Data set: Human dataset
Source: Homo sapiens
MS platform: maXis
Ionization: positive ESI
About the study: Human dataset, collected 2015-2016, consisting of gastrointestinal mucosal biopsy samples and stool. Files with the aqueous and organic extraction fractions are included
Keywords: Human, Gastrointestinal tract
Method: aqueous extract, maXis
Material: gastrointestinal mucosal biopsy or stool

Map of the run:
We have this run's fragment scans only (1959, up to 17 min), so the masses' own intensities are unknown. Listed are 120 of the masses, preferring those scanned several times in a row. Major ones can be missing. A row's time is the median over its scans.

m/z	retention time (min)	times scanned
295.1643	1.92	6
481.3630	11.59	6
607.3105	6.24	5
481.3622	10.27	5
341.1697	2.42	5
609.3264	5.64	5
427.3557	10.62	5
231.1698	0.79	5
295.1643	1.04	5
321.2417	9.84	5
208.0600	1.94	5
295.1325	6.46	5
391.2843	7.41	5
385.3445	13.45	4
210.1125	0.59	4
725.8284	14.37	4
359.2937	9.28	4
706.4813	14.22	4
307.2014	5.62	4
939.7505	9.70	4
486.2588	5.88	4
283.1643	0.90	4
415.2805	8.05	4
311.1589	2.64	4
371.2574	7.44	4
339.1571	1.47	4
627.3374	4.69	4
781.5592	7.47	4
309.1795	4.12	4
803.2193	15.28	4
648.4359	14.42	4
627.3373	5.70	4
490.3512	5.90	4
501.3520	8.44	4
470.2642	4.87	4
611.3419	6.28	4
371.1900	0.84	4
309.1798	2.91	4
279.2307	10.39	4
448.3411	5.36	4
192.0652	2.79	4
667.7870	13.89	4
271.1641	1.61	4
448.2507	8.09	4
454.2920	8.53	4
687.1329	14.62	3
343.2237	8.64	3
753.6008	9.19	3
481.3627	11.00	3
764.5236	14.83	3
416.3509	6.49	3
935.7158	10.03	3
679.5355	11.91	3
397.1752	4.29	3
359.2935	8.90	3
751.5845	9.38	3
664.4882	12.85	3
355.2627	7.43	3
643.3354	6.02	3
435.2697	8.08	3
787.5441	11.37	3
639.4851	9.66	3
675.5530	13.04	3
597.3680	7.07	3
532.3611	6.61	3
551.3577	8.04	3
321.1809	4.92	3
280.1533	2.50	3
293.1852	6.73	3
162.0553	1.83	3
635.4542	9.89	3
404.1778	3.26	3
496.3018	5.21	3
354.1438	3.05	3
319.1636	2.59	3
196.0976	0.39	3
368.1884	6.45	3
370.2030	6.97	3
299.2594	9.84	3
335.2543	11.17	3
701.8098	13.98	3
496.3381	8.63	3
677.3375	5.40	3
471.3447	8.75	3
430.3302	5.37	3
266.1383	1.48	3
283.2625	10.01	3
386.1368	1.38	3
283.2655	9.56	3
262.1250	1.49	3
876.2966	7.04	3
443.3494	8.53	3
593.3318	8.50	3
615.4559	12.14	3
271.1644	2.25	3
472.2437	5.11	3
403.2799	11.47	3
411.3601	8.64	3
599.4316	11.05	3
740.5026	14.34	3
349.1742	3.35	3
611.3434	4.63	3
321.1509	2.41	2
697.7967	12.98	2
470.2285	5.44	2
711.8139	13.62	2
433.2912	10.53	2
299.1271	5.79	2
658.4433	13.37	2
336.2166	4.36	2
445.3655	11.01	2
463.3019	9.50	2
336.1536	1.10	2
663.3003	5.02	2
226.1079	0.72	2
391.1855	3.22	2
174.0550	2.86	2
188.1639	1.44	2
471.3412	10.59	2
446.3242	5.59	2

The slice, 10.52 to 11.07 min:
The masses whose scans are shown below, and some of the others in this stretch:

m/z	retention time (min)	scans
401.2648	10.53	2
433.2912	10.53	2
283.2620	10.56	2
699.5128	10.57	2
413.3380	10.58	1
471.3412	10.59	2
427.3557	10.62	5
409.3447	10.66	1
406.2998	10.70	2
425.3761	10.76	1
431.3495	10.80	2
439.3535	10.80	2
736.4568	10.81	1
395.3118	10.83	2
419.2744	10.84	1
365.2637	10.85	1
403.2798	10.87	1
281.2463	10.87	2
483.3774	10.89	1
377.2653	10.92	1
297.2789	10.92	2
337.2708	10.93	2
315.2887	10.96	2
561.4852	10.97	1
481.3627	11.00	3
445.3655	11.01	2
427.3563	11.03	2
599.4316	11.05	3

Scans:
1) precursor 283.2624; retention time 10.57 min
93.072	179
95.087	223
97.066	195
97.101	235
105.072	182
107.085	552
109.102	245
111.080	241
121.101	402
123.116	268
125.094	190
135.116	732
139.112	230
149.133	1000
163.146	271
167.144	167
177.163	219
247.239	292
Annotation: The ion is C18H35O2+. This scan alone may not settle the call.

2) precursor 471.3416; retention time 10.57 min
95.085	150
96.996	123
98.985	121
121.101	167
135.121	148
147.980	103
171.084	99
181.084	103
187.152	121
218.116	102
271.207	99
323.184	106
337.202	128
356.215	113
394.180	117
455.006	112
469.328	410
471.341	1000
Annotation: By mass alone: 121.101 C9H13+, 95.085 C7H11+.

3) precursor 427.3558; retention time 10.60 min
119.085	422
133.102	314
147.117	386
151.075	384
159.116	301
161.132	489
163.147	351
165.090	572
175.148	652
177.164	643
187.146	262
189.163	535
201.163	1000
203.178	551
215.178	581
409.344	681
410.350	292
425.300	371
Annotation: The ion is C29H47O2+. (p = 1.00).
Peak formulas, by exact mass: 409.344: C29H45O+ (loss of H2O) | 215.178: C16H23+ | 201.163: C15H21+ | 189.163: C14H21+ | 177.164: C13H21+ | 175.148: C13H19+ | 165.090: C10H13O2+ | 161.132: C12H17+ | 159.116: C12H15+ | 151.075: C9H11O2+ | 147.117: C11H15+ | 133.102: C10H13+ | 119.085: C9H11+

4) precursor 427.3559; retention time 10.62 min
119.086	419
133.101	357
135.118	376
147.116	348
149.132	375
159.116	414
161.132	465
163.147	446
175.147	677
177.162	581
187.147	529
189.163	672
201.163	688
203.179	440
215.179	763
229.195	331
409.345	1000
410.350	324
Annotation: The ion is C29H47O2+. (p = 1.00).
Peak formulas, by exact mass: 409.345: C29H45O+ (loss of H2O) | 229.195: C17H25+ | 215.179: C16H23+ | 203.179: C15H23+ | 201.163: C15H21+ | 189.163: C14H21+ | 187.147: C14H19+ | 175.147: C13H19+ | 163.147: C12H19+ | 161.132: C12H17+ | 159.116: C12H15+ | 149.132: C11H17+ | 147.116: C11H15+ | 133.101: C10H13+ | 119.086: C9H11+

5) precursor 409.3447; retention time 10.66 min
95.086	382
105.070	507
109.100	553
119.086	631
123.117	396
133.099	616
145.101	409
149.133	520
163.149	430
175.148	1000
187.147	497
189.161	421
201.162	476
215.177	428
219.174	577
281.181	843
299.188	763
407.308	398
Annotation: Best ion formula, uncertain: C29H45O+.

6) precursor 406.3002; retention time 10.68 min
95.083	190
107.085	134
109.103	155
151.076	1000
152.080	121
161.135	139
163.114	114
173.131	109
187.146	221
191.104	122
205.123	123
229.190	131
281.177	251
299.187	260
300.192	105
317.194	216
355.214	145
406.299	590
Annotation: By mass alone: 107.085 C8H11+.

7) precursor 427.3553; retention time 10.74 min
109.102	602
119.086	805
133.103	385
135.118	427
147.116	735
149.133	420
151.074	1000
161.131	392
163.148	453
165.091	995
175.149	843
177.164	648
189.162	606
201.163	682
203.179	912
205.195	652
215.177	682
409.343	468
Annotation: The ion is C29H47O2+. (p = 0.95).
Peak formulas, by exact mass: 205.195: C15H25+ | 203.179: C15H23+ | 201.163: C15H21+ | 177.164: C13H21+ | 175.149: C13H19+ | 165.091: C10H13O2+ | 163.148: C12H19+ | 161.131: C12H17+ | 149.133: C11H17+ | 147.116: C11H15+ | 119.086: C9H11+ | 109.102: C8H13+

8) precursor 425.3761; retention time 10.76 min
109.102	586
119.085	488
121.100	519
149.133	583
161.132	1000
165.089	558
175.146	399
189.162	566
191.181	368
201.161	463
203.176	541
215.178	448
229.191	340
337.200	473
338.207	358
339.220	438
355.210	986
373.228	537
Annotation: The ion is C30H49O+. Much of the strong signal is not assigned to this ion.

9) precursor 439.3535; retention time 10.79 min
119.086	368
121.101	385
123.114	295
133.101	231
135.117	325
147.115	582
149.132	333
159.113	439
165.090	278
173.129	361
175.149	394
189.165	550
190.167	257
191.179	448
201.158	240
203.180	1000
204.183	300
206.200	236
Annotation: Best ion formula, uncertain: C30H47O2+.

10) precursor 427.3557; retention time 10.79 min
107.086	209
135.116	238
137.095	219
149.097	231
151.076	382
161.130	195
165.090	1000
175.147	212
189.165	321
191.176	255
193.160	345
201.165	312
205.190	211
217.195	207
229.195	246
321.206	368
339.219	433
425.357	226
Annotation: Best ion formula, uncertain: C29H47O2+.

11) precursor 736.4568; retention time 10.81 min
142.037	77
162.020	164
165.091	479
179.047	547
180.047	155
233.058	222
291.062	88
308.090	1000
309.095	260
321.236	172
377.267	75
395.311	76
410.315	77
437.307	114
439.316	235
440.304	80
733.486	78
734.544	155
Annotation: Likely formula C39H65N3O8S ([M+H]+, ion C39H66N3O8S+). This scan alone may not settle the call. (p = 0.77).
Peak formulas, by exact mass: 440.304: C21H46NO6S+ | 439.316: C24H43N2O5+ | 410.315: C26H40N3O+ | 291.062: C13H11N2O6+ | 233.058: C8H13N2O4S+ | 180.047: C9H10NOS+ | 165.091: C10H13O2+

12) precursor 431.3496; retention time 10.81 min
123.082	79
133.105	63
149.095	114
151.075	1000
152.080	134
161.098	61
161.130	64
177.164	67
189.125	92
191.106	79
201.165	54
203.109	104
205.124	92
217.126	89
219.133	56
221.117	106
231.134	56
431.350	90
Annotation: Best ion formula, uncertain: C28H47O3+. (p = 0.85).
Peak formulas, by exact mass: 431.350: precursor | 221.117: C13H17O3+ | 201.165: C15H21+ | 191.106: C12H15O2+ | 177.164: C13H21+ | 151.075: C9H11O2+ | 149.095: C10H13O+

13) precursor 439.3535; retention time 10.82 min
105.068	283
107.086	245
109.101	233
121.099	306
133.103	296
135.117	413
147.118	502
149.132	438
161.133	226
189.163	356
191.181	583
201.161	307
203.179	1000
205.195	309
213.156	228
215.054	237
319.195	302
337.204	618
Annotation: Best ion formula, uncertain: C30H47O2+.

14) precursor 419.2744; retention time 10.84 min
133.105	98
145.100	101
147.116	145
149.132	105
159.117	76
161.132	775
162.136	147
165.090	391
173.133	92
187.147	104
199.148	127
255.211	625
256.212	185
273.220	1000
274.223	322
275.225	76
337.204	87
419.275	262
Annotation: By mass alone: 173.133 C13H17+, 161.132 C12H17+, 159.117 C12H15+, 149.132 C11H17+, 145.100 C11H13+.

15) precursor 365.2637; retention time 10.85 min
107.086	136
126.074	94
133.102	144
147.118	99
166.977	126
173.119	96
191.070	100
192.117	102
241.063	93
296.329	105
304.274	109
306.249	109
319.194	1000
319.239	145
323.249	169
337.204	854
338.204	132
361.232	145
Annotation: By mass alone: 107.086 C8H11+.

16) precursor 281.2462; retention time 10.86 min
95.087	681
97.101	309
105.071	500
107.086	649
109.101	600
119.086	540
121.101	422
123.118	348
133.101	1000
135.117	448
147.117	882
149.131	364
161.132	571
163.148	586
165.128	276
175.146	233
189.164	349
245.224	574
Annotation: The ion is C18H33O2+. (p = 1.00). Class: Fatty Acyls.
Peak formulas, by exact mass: 165.128: C11H17O+ | 163.148: C12H19+ | 149.131: C11H17+ | 147.117: C11H15+ | 135.117: C10H15+ | 133.101: C10H13+ | 121.101: C9H13+ | 119.086: C9H11+ | 109.101: C8H13+ | 107.086: C8H11+ | 105.071: C8H9+ | 97.101: C7H13+

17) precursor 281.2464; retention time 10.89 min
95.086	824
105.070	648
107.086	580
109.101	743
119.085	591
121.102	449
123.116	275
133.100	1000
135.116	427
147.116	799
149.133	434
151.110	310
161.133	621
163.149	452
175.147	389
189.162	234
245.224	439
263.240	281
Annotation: The ion is C18H33O2+. This scan alone may not settle the call. (p = 0.98).
Peak formulas, by exact mass: 163.149: C12H19+ | 149.133: C11H17+ | 147.116: C11H15+ | 135.116: C10H15+ | 133.100: C10H13+ | 123.116: C9H15+ | 121.102: C9H13+ | 119.085: C9H11+ | 109.101: C8H13+ | 107.086: C8H11+ | 105.070: C8H9+ | 95.086: C7H11+

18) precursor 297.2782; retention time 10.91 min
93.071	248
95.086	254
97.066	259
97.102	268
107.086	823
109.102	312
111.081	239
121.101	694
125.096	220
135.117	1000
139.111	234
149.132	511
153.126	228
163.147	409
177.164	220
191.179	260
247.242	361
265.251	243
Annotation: [M+H]+ of FA 18:1 methyl ester, C19H36O2. (p = 0.91).
Peak formulas, by exact mass: 265.251: C18H33O+ (loss of CH4O) | 247.242: C18H31+ | 163.147: C12H19+ | 153.126: C10H17O+ | 149.132: C11H17+ | 139.111: C9H15O+ | 135.117: C10H15+ | 125.096: C8H13O+ | 121.101: C9H13+ | 111.081: C7H11O+ | 109.102: C8H13+ | 107.086: C8H11+ | 97.102: C7H13+ | 97.066: C6H9O+ | 95.086: C7H11+ | 93.071: C7H9+

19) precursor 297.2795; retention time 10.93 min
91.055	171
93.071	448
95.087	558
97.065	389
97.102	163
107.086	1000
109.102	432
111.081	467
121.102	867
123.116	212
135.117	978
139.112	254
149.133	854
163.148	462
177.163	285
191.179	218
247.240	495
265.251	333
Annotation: [M+H]+ of FA 18:1 methyl ester, C19H36O2. (p = 0.91).
Peak formulas, by exact mass: 265.251: C18H33O+ (loss of CH4O) | 247.240: C18H31+ | 163.148: C12H19+ | 149.133: C11H17+ | 139.112: C9H15O+ | 135.117: C10H15+ | 123.116: C9H15+ | 121.102: C9H13+ | 111.081: C7H11O+ | 109.102: C8H13+ | 107.086: C8H11+ | 97.065: C6H9O+ | 93.071: C7H9+ | 91.055: C7H7+

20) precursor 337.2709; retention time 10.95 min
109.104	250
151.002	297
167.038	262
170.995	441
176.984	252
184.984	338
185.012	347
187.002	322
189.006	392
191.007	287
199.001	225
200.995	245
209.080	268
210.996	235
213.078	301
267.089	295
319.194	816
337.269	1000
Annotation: The ion is C19H38NaO3+. Another ion of the same compound would help confirm this. Much of the strong signal is not assigned to this ion.

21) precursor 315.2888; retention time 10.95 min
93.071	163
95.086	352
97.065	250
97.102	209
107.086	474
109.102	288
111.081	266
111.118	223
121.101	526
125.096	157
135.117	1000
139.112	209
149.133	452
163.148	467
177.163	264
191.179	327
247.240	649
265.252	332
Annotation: Likely formula C19H38O3 ([M+H]+, ion C19H39O3+). (p = 0.98). Class: Fatty Acyls.
Peak formulas, by exact mass: 265.252: C18H33O+ | 247.240: C18H31+ | 163.148: C12H19+ | 139.112: C9H15O+ | 135.117: C10H15+ | 125.096: C8H13O+ | 121.101: C9H13+ | 111.118: C8H15+ | 111.081: C7H11O+ | 107.086: C8H11+ | 97.065: C6H9O+ | 95.086: C7H11+ | 93.071: C7H9+

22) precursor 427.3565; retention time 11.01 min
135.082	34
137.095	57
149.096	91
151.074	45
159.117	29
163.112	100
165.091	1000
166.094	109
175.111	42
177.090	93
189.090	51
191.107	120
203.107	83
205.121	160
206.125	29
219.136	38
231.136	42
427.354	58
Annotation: The ion is C29H47O2+. (p = 0.94).
Candidates for C29H46O2 [M+H]+, with the chance of each: CC(C)=CCCC(C)=CCCC(C)CCCC1(C)CCc2c(C)c(O)c(C)c(C)c2O1 48% | something else 52%
Peak formulas, by exact mass: 427.354: precursor | 205.121: C13H17O2+ | 203.107: C13H15O2+ | 191.107: C12H15O2+ | 177.090: C11H13O2+ | 175.111: C12H15O+ | 165.091: C10H13O2+ | 163.112: C11H15O+ | 151.074: C9H11O2+ | 149.096: C10H13O+ | 137.095: C9H13O+

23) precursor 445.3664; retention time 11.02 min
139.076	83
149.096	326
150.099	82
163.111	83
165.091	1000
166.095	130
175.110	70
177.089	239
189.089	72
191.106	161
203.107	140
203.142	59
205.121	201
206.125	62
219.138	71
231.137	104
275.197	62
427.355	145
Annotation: The ion is C29H49O3+. (p = 1.00). Class: Prenol lipids.
Peak formulas, by exact mass: 427.355: C29H47O2+ (loss of H2O) | 231.137: C15H19O2+ | 219.138: C14H19O2+ | 205.121: C13H17O2+ | 203.142: C14H19O+ | 203.107: C13H15O2+ | 191.106: C12H15O2+ | 165.091: C10H13O2+ | 163.111: C11H15O+ | 149.096: C10H13O+ | 139.076: C8H11O2+

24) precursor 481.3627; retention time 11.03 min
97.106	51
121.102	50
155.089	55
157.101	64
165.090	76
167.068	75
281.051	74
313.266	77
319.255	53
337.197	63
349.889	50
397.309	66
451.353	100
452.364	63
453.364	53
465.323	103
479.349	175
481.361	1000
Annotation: Neutral losses: CH2O to 451.353. By mass alone: 157.101 C12H13+.

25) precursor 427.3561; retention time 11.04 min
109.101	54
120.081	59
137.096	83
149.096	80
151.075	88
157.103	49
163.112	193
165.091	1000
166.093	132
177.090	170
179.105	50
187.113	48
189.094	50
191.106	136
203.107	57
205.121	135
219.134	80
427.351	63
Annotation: The ion is C29H47O2+. (p = 0.94). Class: Prenol lipids.
Candidates for C29H46O2 [M+H]+, with the chance of each: CC(C)=CCCC(C)=CCCC(C)CCCC1(C)CCc2c(C)c(O)c(C)c(C)c2O1 48% | something else 52%
Peak formulas, by exact mass: 205.121: C13H17O2+ | 203.107: C13H15O2+ | 191.106: C12H15O2+ | 177.090: C11H13O2+ | 165.091: C10H13O2+ | 163.112: C11H15O+ | 151.075: C9H11O2+ | 149.096: C10H13O+ | 137.096: C9H13O+ | 109.101: C8H13+

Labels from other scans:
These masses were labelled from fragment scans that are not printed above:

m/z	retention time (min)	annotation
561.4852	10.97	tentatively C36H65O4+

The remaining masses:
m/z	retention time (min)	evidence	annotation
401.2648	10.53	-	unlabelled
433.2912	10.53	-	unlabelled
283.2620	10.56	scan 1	probably C18H35O2+
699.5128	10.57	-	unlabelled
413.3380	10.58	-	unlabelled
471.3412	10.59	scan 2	unlabelled
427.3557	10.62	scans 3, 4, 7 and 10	C29H47O2+
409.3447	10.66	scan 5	tentatively C29H45O+
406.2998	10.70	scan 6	unlabelled
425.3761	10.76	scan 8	probably C30H49O+ (the spectrum may be mixed)
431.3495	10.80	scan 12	tentatively C28H47O3+
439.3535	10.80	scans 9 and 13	tentatively C30H47O2+
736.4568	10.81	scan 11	probably C39H65N3O8S [M+H]+
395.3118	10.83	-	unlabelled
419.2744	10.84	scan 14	unlabelled
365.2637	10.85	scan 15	unlabelled
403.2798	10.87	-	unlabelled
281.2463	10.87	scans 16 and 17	C18H33O2+
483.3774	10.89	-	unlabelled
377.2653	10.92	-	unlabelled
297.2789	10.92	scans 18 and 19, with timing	FA 18:1 methyl ester, C19H36O2 [M+H]+, though it may just be [M+H-H2O]+ of the molecule that gives 315.2887 (C19H38O3)
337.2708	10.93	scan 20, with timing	probably [M+Na]+ of the molecule that gives 315.2887 (C19H38O3)
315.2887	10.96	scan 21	probably C19H38O3 [M+H]+
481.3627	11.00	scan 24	unlabelled
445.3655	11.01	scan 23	C29H49O3+
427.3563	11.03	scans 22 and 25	C29H47O2+
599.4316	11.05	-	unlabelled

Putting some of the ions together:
- At 10.96 min, 2 masses probably come from one molecule, C19H38O3: 315.2887 [M+H]+ and 337.2708 [M+Na]+.